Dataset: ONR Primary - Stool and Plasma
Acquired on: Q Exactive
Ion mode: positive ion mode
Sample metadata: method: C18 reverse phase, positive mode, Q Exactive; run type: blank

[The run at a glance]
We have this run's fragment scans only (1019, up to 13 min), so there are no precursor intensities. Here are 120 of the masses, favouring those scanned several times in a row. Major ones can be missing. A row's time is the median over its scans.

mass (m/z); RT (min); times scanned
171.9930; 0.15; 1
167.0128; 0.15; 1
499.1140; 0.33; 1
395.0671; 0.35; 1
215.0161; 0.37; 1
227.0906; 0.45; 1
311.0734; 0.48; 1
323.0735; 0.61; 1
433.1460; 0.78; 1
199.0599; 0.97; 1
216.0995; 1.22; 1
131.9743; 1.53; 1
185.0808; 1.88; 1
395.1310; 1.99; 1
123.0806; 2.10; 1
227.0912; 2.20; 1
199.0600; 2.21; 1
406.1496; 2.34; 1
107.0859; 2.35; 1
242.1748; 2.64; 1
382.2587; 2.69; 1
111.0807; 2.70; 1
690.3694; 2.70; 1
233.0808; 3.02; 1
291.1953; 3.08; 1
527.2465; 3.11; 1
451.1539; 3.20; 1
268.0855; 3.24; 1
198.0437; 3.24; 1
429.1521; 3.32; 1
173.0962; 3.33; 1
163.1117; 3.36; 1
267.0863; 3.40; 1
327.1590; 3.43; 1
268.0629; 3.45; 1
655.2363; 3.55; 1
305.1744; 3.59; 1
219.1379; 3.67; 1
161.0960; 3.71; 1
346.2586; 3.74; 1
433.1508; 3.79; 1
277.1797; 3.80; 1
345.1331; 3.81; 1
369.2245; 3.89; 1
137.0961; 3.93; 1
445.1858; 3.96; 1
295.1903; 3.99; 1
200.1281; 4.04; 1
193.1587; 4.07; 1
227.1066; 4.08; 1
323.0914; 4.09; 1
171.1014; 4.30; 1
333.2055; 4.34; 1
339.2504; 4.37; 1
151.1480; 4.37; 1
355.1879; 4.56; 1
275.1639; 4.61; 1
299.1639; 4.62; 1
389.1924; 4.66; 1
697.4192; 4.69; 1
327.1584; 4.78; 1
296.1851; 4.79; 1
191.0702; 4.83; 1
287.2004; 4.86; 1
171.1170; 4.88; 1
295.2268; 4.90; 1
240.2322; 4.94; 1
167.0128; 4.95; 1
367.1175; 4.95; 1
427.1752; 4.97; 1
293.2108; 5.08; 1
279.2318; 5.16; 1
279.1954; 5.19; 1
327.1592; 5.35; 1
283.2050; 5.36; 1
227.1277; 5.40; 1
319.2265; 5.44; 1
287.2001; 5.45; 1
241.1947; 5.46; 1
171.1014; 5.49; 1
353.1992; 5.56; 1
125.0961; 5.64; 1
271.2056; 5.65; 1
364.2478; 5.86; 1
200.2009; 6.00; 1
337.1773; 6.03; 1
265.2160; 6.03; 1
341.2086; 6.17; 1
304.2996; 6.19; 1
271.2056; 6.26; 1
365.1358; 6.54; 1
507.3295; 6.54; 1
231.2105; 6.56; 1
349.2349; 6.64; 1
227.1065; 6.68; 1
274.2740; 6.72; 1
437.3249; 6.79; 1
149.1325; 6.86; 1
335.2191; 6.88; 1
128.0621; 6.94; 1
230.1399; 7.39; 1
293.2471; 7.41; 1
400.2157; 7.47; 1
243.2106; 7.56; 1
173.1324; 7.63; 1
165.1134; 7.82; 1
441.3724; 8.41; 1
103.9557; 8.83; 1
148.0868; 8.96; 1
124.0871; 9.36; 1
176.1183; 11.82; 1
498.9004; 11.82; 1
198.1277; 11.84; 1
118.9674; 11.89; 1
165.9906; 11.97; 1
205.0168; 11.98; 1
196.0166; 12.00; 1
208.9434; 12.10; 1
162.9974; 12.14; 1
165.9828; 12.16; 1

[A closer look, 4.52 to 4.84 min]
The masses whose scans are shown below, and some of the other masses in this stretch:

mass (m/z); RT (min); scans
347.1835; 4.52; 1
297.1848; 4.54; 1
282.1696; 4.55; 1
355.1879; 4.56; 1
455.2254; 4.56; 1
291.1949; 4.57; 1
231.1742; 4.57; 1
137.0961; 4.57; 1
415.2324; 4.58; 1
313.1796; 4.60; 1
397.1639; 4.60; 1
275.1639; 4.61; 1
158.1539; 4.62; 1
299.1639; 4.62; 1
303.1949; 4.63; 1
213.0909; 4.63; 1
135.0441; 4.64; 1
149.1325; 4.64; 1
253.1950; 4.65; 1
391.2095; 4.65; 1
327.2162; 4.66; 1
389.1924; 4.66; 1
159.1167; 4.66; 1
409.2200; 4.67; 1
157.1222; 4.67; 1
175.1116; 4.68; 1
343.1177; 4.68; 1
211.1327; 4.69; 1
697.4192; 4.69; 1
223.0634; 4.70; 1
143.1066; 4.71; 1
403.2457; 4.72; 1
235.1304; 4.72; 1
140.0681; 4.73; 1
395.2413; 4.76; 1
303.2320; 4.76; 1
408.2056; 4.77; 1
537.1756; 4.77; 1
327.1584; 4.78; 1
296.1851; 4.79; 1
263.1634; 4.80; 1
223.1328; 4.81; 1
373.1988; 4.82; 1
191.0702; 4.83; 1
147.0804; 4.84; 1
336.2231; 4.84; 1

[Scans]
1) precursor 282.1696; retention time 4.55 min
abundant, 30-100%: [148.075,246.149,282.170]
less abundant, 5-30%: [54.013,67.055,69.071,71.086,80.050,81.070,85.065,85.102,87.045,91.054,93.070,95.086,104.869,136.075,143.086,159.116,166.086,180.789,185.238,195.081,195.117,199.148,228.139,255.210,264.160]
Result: The ion is C15H24NO4+. Estimated probability 0.97.
Assigned peaks: 282.170 = precursor | 264.160 = C15H22NO3+ loss of H2O | 246.149 = C15H20NO2+ loss of 2 H2O | 228.139 = C15H18NO+ loss of 3 H2O | 166.086 = C9H12NO2+ loss of C6H12O2 | 148.075 = C9H10NO+ loss of C6H14O3 | 143.086 = C11H11+ | 136.075 = C8H10NO+ loss of C7H14O3 | 95.086 = C7H11+ loss of C8H13NO4 | 93.070 = C7H9+ loss of C8H15NO4 | 91.054 = C7H7+ loss of C8H17NO4 | 87.045 = C4H7O2+ loss of C11H17NO2 | 85.102 = C6H13+ loss of C9H11NO4 | 85.065 = C5H9O+ loss of C10H15NO3 | 81.070 = C6H9+ | 80.050 = C5H6N+ | 71.086 = C5H11+ | 69.071 = C5H9+ | 67.055 = C5H7+

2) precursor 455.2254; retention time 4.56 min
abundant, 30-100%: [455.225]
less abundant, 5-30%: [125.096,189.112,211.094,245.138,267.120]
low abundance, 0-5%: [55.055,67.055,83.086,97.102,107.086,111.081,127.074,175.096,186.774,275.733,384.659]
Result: Best ion formula, uncertain: C21H36NaO9+.
Assigned peaks: 455.225 = precursor | 267.120 = C12H20NaO5+ loss of C9H16O4 | 245.138 = C12H21O5+ | 211.094 = C9H16NaO4+ | 189.112 = C9H17O4+ | 175.096 = C8H15O4+ | 125.096 = C8H13O+ | 111.081 = C7H11O+ | 107.086 = C8H11+ | 97.102 = C7H13+ | 83.086 = C6H11+ | 67.055 = C5H7+ | 55.055 = C4H7+

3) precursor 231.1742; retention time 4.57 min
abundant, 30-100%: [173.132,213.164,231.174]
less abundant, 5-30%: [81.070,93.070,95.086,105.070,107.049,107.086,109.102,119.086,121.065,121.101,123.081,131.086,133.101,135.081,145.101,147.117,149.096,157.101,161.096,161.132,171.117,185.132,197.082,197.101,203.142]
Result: The ion is C16H23O+. Estimated probability 1.00.
Assigned peaks: 231.174 = precursor | 213.164 = C16H21+ loss of H2O | 185.132 = C14H17+ loss of C2H6O | 173.132 = C13H17+ loss of C3H6O | 171.117 = C13H15+ loss of C3H8O | 161.132 = C12H17+ loss of C4H6O | 161.096 = C11H13O+ loss of C5H10 | 157.101 = C12H13+ loss of C4H10O | 149.096 = C10H13O+ loss of C6H10 | 147.117 = C11H15+ loss of C5H8O | 145.101 = C11H13+ loss of C5H10O | 135.081 = C9H11O+ loss of C7H12 | 133.101 = C10H13+ loss of C6H10O | 131.086 = C10H11+ loss of C6H12O | 123.081 = C8H11O+ loss of C8H12 | 121.101 = C9H13+ loss of C7H10O | 121.065 = C8H9O+ loss of C8H14 | 119.086 = C9H11+ loss of C7H12O | 109.102 = C8H13+ loss of C8H10O | 107.086 = C8H11+ loss of C8H12O | 107.049 = C7H7O+ loss of C9H16 | 105.070 = C8H9+ loss of C8H14O | 95.086 = C7H11+ loss of C9H12O | 93.070 = C7H9+ loss of C9H14O | 81.070 = C6H9+ loss of C10H14O

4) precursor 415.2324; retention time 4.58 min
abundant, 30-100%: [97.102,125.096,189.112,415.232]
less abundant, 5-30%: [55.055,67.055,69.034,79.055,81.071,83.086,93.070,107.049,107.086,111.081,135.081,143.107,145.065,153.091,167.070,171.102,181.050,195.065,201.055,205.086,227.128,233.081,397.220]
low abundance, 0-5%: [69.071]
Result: The ion is C21H35O8+. Estimated probability 0.94.
Assigned peaks: 415.232 = precursor | 227.128 = C12H19O4+ loss of C9H16O4 | 205.086 = C12H13O3+ | 201.055 = C12H9O3+ | 195.065 = C10H11O4+ | 189.112 = C9H17O4+ | 181.050 = C9H9O4+ | 171.102 = C9H15O3+ | 167.070 = C9H11O3+ | 153.091 = C9H13O2+ | 145.065 = C10H9O+ | 143.107 = C8H15O2+ | 135.081 = C9H11O+ | 125.096 = C8H13O+ | 111.081 = C7H11O+ | 107.086 = C8H11+ | 107.049 = C7H7O+ | 97.102 = C7H13+ | 93.070 = C7H9+ | 83.086 = C6H11+ | 81.071 = C6H9+ | 79.055 = C6H7+ | 69.071 = C5H9+ | 69.034 = C4H5O+ | 67.055 = C5H7+ | 55.055 = C4H7+

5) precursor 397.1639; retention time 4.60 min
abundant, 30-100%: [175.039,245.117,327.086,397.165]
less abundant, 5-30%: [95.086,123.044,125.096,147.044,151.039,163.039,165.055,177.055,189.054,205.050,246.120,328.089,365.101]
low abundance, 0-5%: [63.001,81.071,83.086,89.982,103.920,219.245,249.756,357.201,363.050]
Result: Ion C23H25O6+, likely [M+H]+ of C23H24O6; structure open. Estimated probability 0.83.
Assigned peaks: 397.165 = precursor | 327.086 = C18H15O6+ loss of C5H10 | 245.117 = C15H17O3+ loss of C8H8O3 | 205.050 = C11H9O4+ loss of C12H16O2 | 177.055 = C10H9O3+ | 175.039 = C10H7O3+ | 165.055 = C9H9O3+ | 163.039 = C9H7O3+ | 151.039 = C8H7O3+ | 147.044 = C9H7O2+ | 125.096 = C8H13O+ | 123.044 = C7H7O2+ | 95.086 = C7H11+ | 83.086 = C6H11+ | 81.071 = C6H9+

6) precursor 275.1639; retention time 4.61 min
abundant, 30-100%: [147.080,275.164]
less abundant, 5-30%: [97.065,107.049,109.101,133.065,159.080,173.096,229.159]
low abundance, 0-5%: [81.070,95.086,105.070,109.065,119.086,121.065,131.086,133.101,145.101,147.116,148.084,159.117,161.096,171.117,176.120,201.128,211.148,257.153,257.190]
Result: Level 3: related to the [M+H-H2O]+ ion of 7-hydroxy-1,4a-dimethyl-9-oxo-7-propan-2-yl-2,3,4,4b,5,6,10,10a-octahydrophenanthrene-1-carboxylic acid, CC(C)C1(O)C=C2C(=O)CC3C(C)(C(=O)O)CCCC3(C)C2CC1, with -C3H6 (-42.0470 Da). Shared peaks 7, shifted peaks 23. Ion formula C17H23O3+. The scaffold is a hypothesis.
Assigned peaks: 275.164 = precursor | 257.153 = C17H21O2+ loss of H2O | 229.159 = C16H21O+ loss of CH2O2 | 211.148 = C16H19+ loss of CH2O2 + H2O | 201.128 = C14H17O+ loss of C3H6O2 | 173.096 = C12H13O+ loss of C5H10O2 | 171.117 = C13H15+ loss of C4H8O3 | 161.096 = C11H13O+ loss of C6H10O2 | 159.117 = C12H15+ loss of C5H8O3 | 159.080 = C11H11O+ loss of C6H12O2 | 147.116 = C11H15+ loss of C6H8O3 | 147.080 = C10H11O+ loss of C7H12O2 | 145.101 = C11H13+ loss of C6H10O3 | 133.101 = C10H13+ loss of C7H10O3 | 133.065 = C9H9O+ loss of C8H14O2 | 131.086 = C10H11+ loss of C7H12O3 | 121.065 = C8H9O+ loss of C9H14O2 | 119.086 = C9H11+ loss of C8H12O3 | 109.101 = C8H13+ loss of C9H10O3 | 107.049 = C7H7O+ loss of C10H16O2 | 105.070 = C8H9+ loss of C9H14O3 | 97.065 = C6H9O+ loss of C11H14O2 | 95.086 = C7H11+ loss of C10H12O3 | 81.070 = C6H9+ loss of C11H14O3

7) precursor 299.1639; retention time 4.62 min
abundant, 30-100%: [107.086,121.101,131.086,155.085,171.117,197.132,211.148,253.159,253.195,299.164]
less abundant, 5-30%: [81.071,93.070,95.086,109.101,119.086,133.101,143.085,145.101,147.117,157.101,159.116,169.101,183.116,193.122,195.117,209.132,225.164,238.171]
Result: The ion is C19H23O3+. Estimated probability 1.00.
Assigned peaks: 299.164 = precursor | 253.159 = C18H21O+ loss of CH2O2 | 238.171 = C18H22+• | 225.164 = C17H21+ loss of C2H2O3 | 211.148 = C16H19+ loss of C3H4O3 | 209.132 = C16H17+ loss of C3H6O3 | 197.132 = C15H17+ loss of C4H6O3 | 195.117 = C15H15+ loss of C4H8O3 | 193.122 = C12H17O2+ loss of C7H6O | 183.116 = C14H15+ loss of C5H8O3 | 171.117 = C13H15+ loss of C6H8O3 | 169.101 = C13H13+ loss of C6H10O3 | 159.116 = C12H15+ loss of C7H8O3 | 157.101 = C12H13+ loss of C7H10O3 | 155.085 = C12H11+ loss of C7H12O3 | 147.117 = C11H15+ loss of C8H8O3 | 145.101 = C11H13+ loss of C8H10O3 | 143.085 = C11H11+ loss of C8H12O3 | 133.101 = C10H13+ loss of C9H10O3 | 131.086 = C10H11+ loss of C9H12O3 | 121.101 = C9H13+ loss of C10H10O3 | 119.086 = C9H11+ loss of C10H12O3 | 109.101 = C8H13+ loss of C11H10O3 | 107.086 = C8H11+ loss of C11H12O3 | 95.086 = C7H11+ | 93.070 = C7H9+ | 81.071 = C6H9+
Chance of each structure for C19H22O3 [M+H]+: CC(=O)c1ccc2c(c1)C1C(=O)OCC3(C)CCCC2(C)C13 (7%) | CC(C)c1ccc2c(c1)C(=O)CC1C3(C)CCCC21OC3=O (4%) | other (89%)

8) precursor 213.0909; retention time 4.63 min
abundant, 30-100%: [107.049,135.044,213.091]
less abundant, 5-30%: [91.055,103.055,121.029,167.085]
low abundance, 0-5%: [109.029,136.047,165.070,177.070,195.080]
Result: The ion is C14H13O2+. Estimated probability 1.00. Class: Stilbenes.
Assigned peaks: 213.091 = precursor | 195.080 = C14H11O+ loss of H2O | 167.085 = C13H11+ loss of CH2O2 | 135.044 = C8H7O2+ loss of C6H6 | 121.029 = C7H5O2+ loss of C7H8 | 107.049 = C7H7O+ loss of C7H6O | 103.055 = C8H7+ loss of C6H6O2 | 91.055 = C7H7+ loss of C7H6O2

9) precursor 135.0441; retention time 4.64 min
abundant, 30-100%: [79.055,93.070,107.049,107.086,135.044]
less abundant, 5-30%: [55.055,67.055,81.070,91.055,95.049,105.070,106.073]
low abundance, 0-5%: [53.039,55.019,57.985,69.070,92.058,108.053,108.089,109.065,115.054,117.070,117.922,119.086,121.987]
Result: The ion is C8H7O2+. May be an in-source fragment. Estimated probability 1.00.
Assigned peaks: 135.044 = precursor | 107.049 = C7H7O+ loss of CO | 91.055 = C7H7+ loss of CO2 | 79.055 = C6H7+ loss of C2O2

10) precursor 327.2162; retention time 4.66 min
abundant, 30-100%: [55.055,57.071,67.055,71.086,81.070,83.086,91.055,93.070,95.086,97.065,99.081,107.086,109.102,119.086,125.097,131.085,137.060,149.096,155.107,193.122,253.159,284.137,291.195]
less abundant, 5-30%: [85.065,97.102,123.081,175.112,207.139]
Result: Best ion formula, uncertain: C18H31O5+. Estimated probability 0.55.
Assigned peaks: 207.139 = C13H19O2+ loss of C5H12O3 | 193.122 = C12H17O2+ loss of C6H14O3 | 175.112 = C12H15O+ | 155.107 = C9H15O2+ loss of C9H16O3 | 149.096 = C10H13O+ loss of C8H18O4 | 137.060 = C8H9O2+ loss of C10H22O3 | 131.085 = C10H11+ | 125.097 = C8H13O+ | 123.081 = C8H11O+ | 119.086 = C9H11+ | 109.102 = C8H13+ | 107.086 = C8H11+ | 99.081 = C6H11O+ | 97.102 = C7H13+ | 97.065 = C6H9O+ | 95.086 = C7H11+ | 93.070 = C7H9+ | 91.055 = C7H7+ | 85.065 = C5H9O+ | 83.086 = C6H11+ | 81.070 = C6H9+ | 71.086 = C5H11+ | 67.055 = C5H7+ | 57.071 = C4H9+ | 55.055 = C4H7+

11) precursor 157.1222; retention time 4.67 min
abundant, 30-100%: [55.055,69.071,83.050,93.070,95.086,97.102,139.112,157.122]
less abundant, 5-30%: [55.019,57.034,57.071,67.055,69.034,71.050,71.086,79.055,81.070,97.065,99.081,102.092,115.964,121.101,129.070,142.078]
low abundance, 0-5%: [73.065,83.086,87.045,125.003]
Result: Ion C9H17O2+, likely [M+H]+ of C9H16O2; structure open. Estimated probability 0.91. Class: Lactones.
Assigned peaks: 157.122 = precursor | 139.112 = C9H15O+ loss of H2O | 121.101 = C9H13+ loss of 2 H2O | 99.081 = C6H11O+ loss of C3H6O | 97.102 = C7H13+ loss of C2H4O2 | 97.065 = C6H9O+ loss of C3H8O | 95.086 = C7H11+ loss of C2H6O2 | 93.070 = C7H9+ | 87.045 = C4H7O2+ loss of C5H10 | 83.086 = C6H11+ loss of C3H6O2 | 83.050 = C5H7O+ loss of C4H10O | 81.070 = C6H9+ loss of C3H8O2 | 79.055 = C6H7+ | 73.065 = C4H9O+ loss of C5H8O | 71.086 = C5H11+ loss of C4H6O2 | 71.050 = C4H7O+ loss of C5H10O | 69.071 = C5H9+ loss of C4H8O2 | 69.034 = C4H5O+ loss of C5H12O | 67.055 = C5H7+ loss of C4H10O2 | 57.071 = C4H9+ loss of C5H8O2 | 57.034 = C3H5O+ loss of C6H12O | 55.055 = C4H7+ loss of C5H10O2 | 55.019 = C3H3O+ loss of C6H14O
Chance of each structure for C9H16O2 [M+H]+: Delta-nonalactone, CCCCC1CCCC(=O)O1 (28%) | -Nonanolactone, CCCCCC1CCC(=O)O1 (14%) | 3-Methyl-4-octanolide, CCCCC1OC(=O)CC1C (5%) | 4-Hydroxynonenal, CCCCCC(O)C=CC=O (3%) | other (50%)

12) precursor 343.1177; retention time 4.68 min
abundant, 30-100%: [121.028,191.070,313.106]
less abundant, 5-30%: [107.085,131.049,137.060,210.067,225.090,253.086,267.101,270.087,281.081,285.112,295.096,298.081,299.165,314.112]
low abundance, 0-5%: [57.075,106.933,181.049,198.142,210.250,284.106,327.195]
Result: Best ion formula, uncertain: C19H19O6+.

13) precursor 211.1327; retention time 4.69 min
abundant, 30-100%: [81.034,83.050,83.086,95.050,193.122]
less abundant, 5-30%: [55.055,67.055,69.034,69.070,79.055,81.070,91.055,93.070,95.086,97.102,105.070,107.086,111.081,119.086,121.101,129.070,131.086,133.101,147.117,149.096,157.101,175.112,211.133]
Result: The ion is C12H19O3+. Estimated probability 1.00.
Assigned peaks: 211.133 = precursor | 193.122 = C12H17O2+ loss of H2O | 175.112 = C12H15O+ loss of 2 H2O | 157.101 = C12H13+ loss of 3 H2O | 149.096 = C10H13O+ loss of C2H6O2 | 147.117 = C11H15+ loss of CH2O2 + H2O | 133.101 = C10H13+ loss of C2H6O3 | 131.086 = C10H11+ | 129.070 = C10H9+ | 121.101 = C9H13+ loss of C3H6O3 | 119.086 = C9H11+ loss of C3H8O3 | 111.081 = C7H11O+ loss of C5H8O2 | 107.086 = C8H11+ loss of C4H8O3 | 105.070 = C8H9+ loss of C4H10O3 | 97.102 = C7H13+ loss of C5H6O3 | 95.086 = C7H11+ loss of C5H8O3 | 95.050 = C6H7O+ loss of C6H12O2 | 93.070 = C7H9+ loss of C5H10O3 | 91.055 = C7H7+ loss of C5H12O3 | 83.086 = C6H11+ loss of C6H8O3 | 83.050 = C5H7O+ loss of C7H12O2 | 81.070 = C6H9+ loss of C6H10O3 | 81.034 = C5H5O+ loss of C7H14O2 | 79.055 = C6H7+ loss of C6H12O3 | 69.070 = C5H9+ loss of C7H10O3 | 69.034 = C4H5O+ loss of C8H14O2 | 67.055 = C5H7+ loss of C7H12O3 | 55.055 = C4H7+ loss of C8H12O3
Chance of each structure for C12H18O3 [M+H]+: 2-furan-octanoic acid, O=C(O)CCCCCCCc1ccco1 (29%) | other (71%)

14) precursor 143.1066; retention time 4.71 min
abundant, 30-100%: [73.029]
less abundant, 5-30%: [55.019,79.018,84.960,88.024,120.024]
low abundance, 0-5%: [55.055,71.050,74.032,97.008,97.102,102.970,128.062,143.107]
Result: Ion C8H15O2+, likely [M+H]+ of C8H14O2; structure open. Estimated probability 0.82.
Assigned peaks: 143.107 = precursor | 73.029 = C3H5O2+ loss of C5H10 | 55.055 = C4H7+ loss of C4H8O2 | 55.019 = C3H3O+ loss of C5H12O

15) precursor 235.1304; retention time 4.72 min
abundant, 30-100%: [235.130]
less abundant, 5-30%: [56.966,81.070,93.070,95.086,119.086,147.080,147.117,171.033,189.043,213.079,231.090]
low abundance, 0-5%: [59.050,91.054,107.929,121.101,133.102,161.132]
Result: The ion is C12H20NaO3+. This ion alone may not settle the call. Estimated probability 0.97.
Assigned peaks: 235.130 = precursor | 161.132 = C12H17+ | 147.117 = C11H15+ | 147.080 = C10H11O+ | 133.102 = C10H13+ | 121.101 = C9H13+ loss of C3H7NaO3 | 119.086 = C9H11+ | 95.086 = C7H11+ loss of C5H9NaO3 | 93.070 = C7H9+ loss of C5H11NaO3 | 91.054 = C7H7+ | 81.070 = C6H9+ loss of C6H11NaO3

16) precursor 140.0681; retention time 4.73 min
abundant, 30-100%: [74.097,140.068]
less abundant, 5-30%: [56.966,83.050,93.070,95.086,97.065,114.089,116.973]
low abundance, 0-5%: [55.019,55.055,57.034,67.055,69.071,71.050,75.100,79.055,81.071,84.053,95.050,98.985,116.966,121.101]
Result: Best ion formula, uncertain: C5H11NNaO2+. The call may need more than this one scan.

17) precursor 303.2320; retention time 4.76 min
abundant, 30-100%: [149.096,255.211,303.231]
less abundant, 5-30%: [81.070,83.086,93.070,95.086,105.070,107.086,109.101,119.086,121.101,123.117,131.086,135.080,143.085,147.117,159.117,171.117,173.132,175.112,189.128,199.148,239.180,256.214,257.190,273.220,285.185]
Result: The ion is C20H31O2+. Estimated probability 1.00.
Assigned peaks: 303.231 = precursor | 257.190 = C18H25O+ loss of C2H6O | 255.211 = C19H27+ loss of CH4O2 | 239.180 = C18H23+ | 199.148 = C15H19+ loss of C5H12O2 | 189.128 = C13H17O+ loss of C7H14O | 175.112 = C12H15O+ loss of C8H16O | 173.132 = C13H17+ loss of C7H14O2 | 171.117 = C13H15+ loss of C7H16O2 | 159.117 = C12H15+ loss of C8H16O2 | 149.096 = C10H13O+ loss of C10H18O | 147.117 = C11H15+ loss of C9H16O2 | 143.085 = C11H11+ loss of C9H20O2 | 135.080 = C9H11O+ loss of C11H20O | 131.086 = C10H11+ loss of C10H20O2 | 123.117 = C9H15+ loss of C11H16O2 | 121.101 = C9H13+ loss of C11H18O2 | 119.086 = C9H11+ loss of C11H20O2 | 109.101 = C8H13+ loss of C12H18O2 | 107.086 = C8H11+ loss of C12H20O2 | 105.070 = C8H9+ loss of C12H22O2 | 95.086 = C7H11+ | 93.070 = C7H9+ | 83.086 = C6H11+ | 81.070 = C6H9+

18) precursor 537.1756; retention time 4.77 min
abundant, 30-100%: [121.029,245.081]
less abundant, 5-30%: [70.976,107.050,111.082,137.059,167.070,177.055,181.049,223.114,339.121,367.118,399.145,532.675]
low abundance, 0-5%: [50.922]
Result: Ion C29H29O10+, likely [M+H]+ of C29H28O10; structure open. Estimated probability 0.72.
Assigned peaks: 399.145 = C22H23O7+ loss of C7H6O3 | 367.118 = C21H19O6+ loss of C8H10O4 | 245.081 = C14H13O4+ | 181.049 = C9H9O4+ | 177.055 = C10H9O3+ | 167.070 = C9H11O3+ | 137.059 = C8H9O2+ | 121.029 = C7H5O2+ | 107.050 = C7H7O+

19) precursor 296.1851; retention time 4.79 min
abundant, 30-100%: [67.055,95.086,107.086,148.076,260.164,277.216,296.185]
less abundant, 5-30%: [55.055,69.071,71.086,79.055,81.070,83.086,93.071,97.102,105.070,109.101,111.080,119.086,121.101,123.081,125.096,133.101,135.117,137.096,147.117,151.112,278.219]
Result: Best ion formula, uncertain: C16H26NO4+. Estimated probability 0.78.
Assigned peaks: 296.185 = precursor | 151.112 = C10H15O+ loss of C6H11NO3 | 148.076 = C9H10NO+ loss of C7H16O3 | 147.117 = C11H15+ loss of C5H11NO4 | 137.096 = C9H13O+ loss of C7H13NO3 | 135.117 = C10H15+ loss of C6H11NO4 | 133.101 = C10H13+ loss of C6H13NO4 | 125.096 = C8H13O+ loss of C8H13NO3 | 123.081 = C8H11O+ loss of C8H15NO3 | 121.101 = C9H13+ loss of C7H13NO4 | 119.086 = C9H11+ loss of C7H15NO4 | 111.080 = C7H11O+ loss of C9H15NO3 | 109.101 = C8H13+ loss of C8H13NO4 | 107.086 = C8H11+ loss of C8H15NO4 | 105.070 = C8H9+ loss of C8H17NO4 | 97.102 = C7H13+ loss of C9H13NO4 | 95.086 = C7H11+ | 93.071 = C7H9+ | 83.086 = C6H11+ | 81.070 = C6H9+ | 79.055 = C6H7+ | 71.086 = C5H11+ | 69.071 = C5H9+ | 67.055 = C5H7+ | 55.055 = C4H7+

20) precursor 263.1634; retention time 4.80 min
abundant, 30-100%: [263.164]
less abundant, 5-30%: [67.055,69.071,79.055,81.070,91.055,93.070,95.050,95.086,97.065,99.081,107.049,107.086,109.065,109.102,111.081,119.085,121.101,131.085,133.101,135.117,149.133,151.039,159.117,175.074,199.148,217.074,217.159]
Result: Ion C16H23O3+, likely [M+H]+ of C16H22O3; structure open. Estimated probability 0.93.
Assigned peaks: 263.164 = precursor | 217.159 = C15H21O+ loss of CH2O2 | 199.148 = C15H19+ loss of CH2O2 + H2O | 159.117 = C12H15+ loss of C4H8O3 | 151.039 = C8H7O3+ loss of C8H16 | 149.133 = C11H17+ loss of C5H6O3 | 135.117 = C10H15+ loss of C6H8O3 | 133.101 = C10H13+ loss of C6H10O3 | 131.085 = C10H11+ loss of C6H12O3 | 121.101 = C9H13+ loss of C7H10O3 | 119.085 = C9H11+ loss of C7H12O3 | 111.081 = C7H11O+ loss of C9H12O2 | 109.102 = C8H13+ loss of C8H10O3 | 109.065 = C7H9O+ loss of C9H14O2 | 107.086 = C8H11+ loss of C8H12O3 | 107.049 = C7H7O+ loss of C9H16O2 | 99.081 = C6H11O+ loss of C10H12O2 | 97.065 = C6H9O+ loss of C10H14O2 | 95.086 = C7H11+ loss of C9H12O3 | 95.050 = C6H7O+ loss of C10H16O2 | 93.070 = C7H9+ loss of C9H14O3 | 91.055 = C7H7+ loss of C9H16O3 | 81.070 = C6H9+ loss of C10H14O3 | 79.055 = C6H7+ loss of C10H16O3 | 69.071 = C5H9+ loss of C11H14O3 | 67.055 = C5H7+ loss of C11H16O3

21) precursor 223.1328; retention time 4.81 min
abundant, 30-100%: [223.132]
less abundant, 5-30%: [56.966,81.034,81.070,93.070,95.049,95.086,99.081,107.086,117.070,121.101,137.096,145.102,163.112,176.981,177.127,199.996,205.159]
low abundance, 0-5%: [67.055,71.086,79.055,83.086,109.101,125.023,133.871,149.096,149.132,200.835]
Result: The ion is C13H19O3+. Estimated probability 0.99.
Assigned peaks: 223.132 = precursor | 177.127 = C12H17O+ loss of CH2O2 | 163.112 = C11H15O+ loss of C2H4O2 | 149.132 = C11H17+ loss of C2H2O3 | 149.096 = C10H13O+ loss of C3H6O2 | 145.102 = C11H13+ loss of C2H6O3 | 137.096 = C9H13O+ loss of C4H6O2 | 125.023 = C6H5O3+ loss of C7H14 | 121.101 = C9H13+ loss of C4H6O3 | 117.070 = C9H9+ loss of C4H10O3 | 109.101 = C8H13+ loss of C5H6O3 | 107.086 = C8H11+ loss of C5H8O3 | 99.081 = C6H11O+ loss of C7H8O2 | 95.086 = C7H11+ loss of C6H8O3 | 95.049 = C6H7O+ loss of C7H12O2 | 93.070 = C7H9+ loss of C6H10O3 | 83.086 = C6H11+ loss of C7H8O3 | 81.070 = C6H9+ loss of C7H10O3 | 81.034 = C5H5O+ loss of C8H14O2 | 79.055 = C6H7+ loss of C7H12O3 | 71.086 = C5H11+ loss of C8H8O3 | 67.055 = C5H7+ loss of C8H12O3

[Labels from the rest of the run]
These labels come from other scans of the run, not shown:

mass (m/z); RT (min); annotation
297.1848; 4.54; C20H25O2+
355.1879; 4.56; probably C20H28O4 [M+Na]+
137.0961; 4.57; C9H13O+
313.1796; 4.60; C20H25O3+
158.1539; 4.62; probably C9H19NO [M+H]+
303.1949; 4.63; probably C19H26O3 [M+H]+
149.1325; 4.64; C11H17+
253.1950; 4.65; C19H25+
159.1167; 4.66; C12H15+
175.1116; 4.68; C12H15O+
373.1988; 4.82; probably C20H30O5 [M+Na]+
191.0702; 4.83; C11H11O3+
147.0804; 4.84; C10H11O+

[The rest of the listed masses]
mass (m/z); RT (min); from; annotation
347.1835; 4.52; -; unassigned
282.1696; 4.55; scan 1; C15H24NO4+
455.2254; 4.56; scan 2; tentatively C21H36NaO9+
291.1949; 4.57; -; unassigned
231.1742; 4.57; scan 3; C16H23O+
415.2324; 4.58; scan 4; C21H35O8+
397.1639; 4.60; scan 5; probably C23H24O6 [M+H]+
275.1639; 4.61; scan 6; C17H23O3+
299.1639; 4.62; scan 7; C19H23O3+
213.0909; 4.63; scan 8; C14H13O2+
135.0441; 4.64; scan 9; C8H7O2+
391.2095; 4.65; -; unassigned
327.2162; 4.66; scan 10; tentatively C18H31O5+
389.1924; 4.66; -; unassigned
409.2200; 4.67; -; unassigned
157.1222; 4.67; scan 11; probably C9H16O2 [M+H]+
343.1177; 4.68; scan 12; tentatively C19H19O6+
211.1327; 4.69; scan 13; C12H19O3+
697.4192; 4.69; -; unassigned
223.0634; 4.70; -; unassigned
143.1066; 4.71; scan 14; probably C8H14O2 [M+H]+
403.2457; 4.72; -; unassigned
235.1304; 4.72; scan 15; probably C12H20NaO3+
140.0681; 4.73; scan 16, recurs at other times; tentatively C5H11NNaO2+ (perhaps background, or a peak's tail)
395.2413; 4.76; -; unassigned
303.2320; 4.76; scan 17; C20H31O2+
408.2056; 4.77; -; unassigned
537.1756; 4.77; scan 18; probably C29H28O10 [M+H]+
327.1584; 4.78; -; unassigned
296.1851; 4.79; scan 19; tentatively C16H26NO4+
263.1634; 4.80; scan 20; probably C16H22O3 [M+H]+
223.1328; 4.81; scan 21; C13H19O3+
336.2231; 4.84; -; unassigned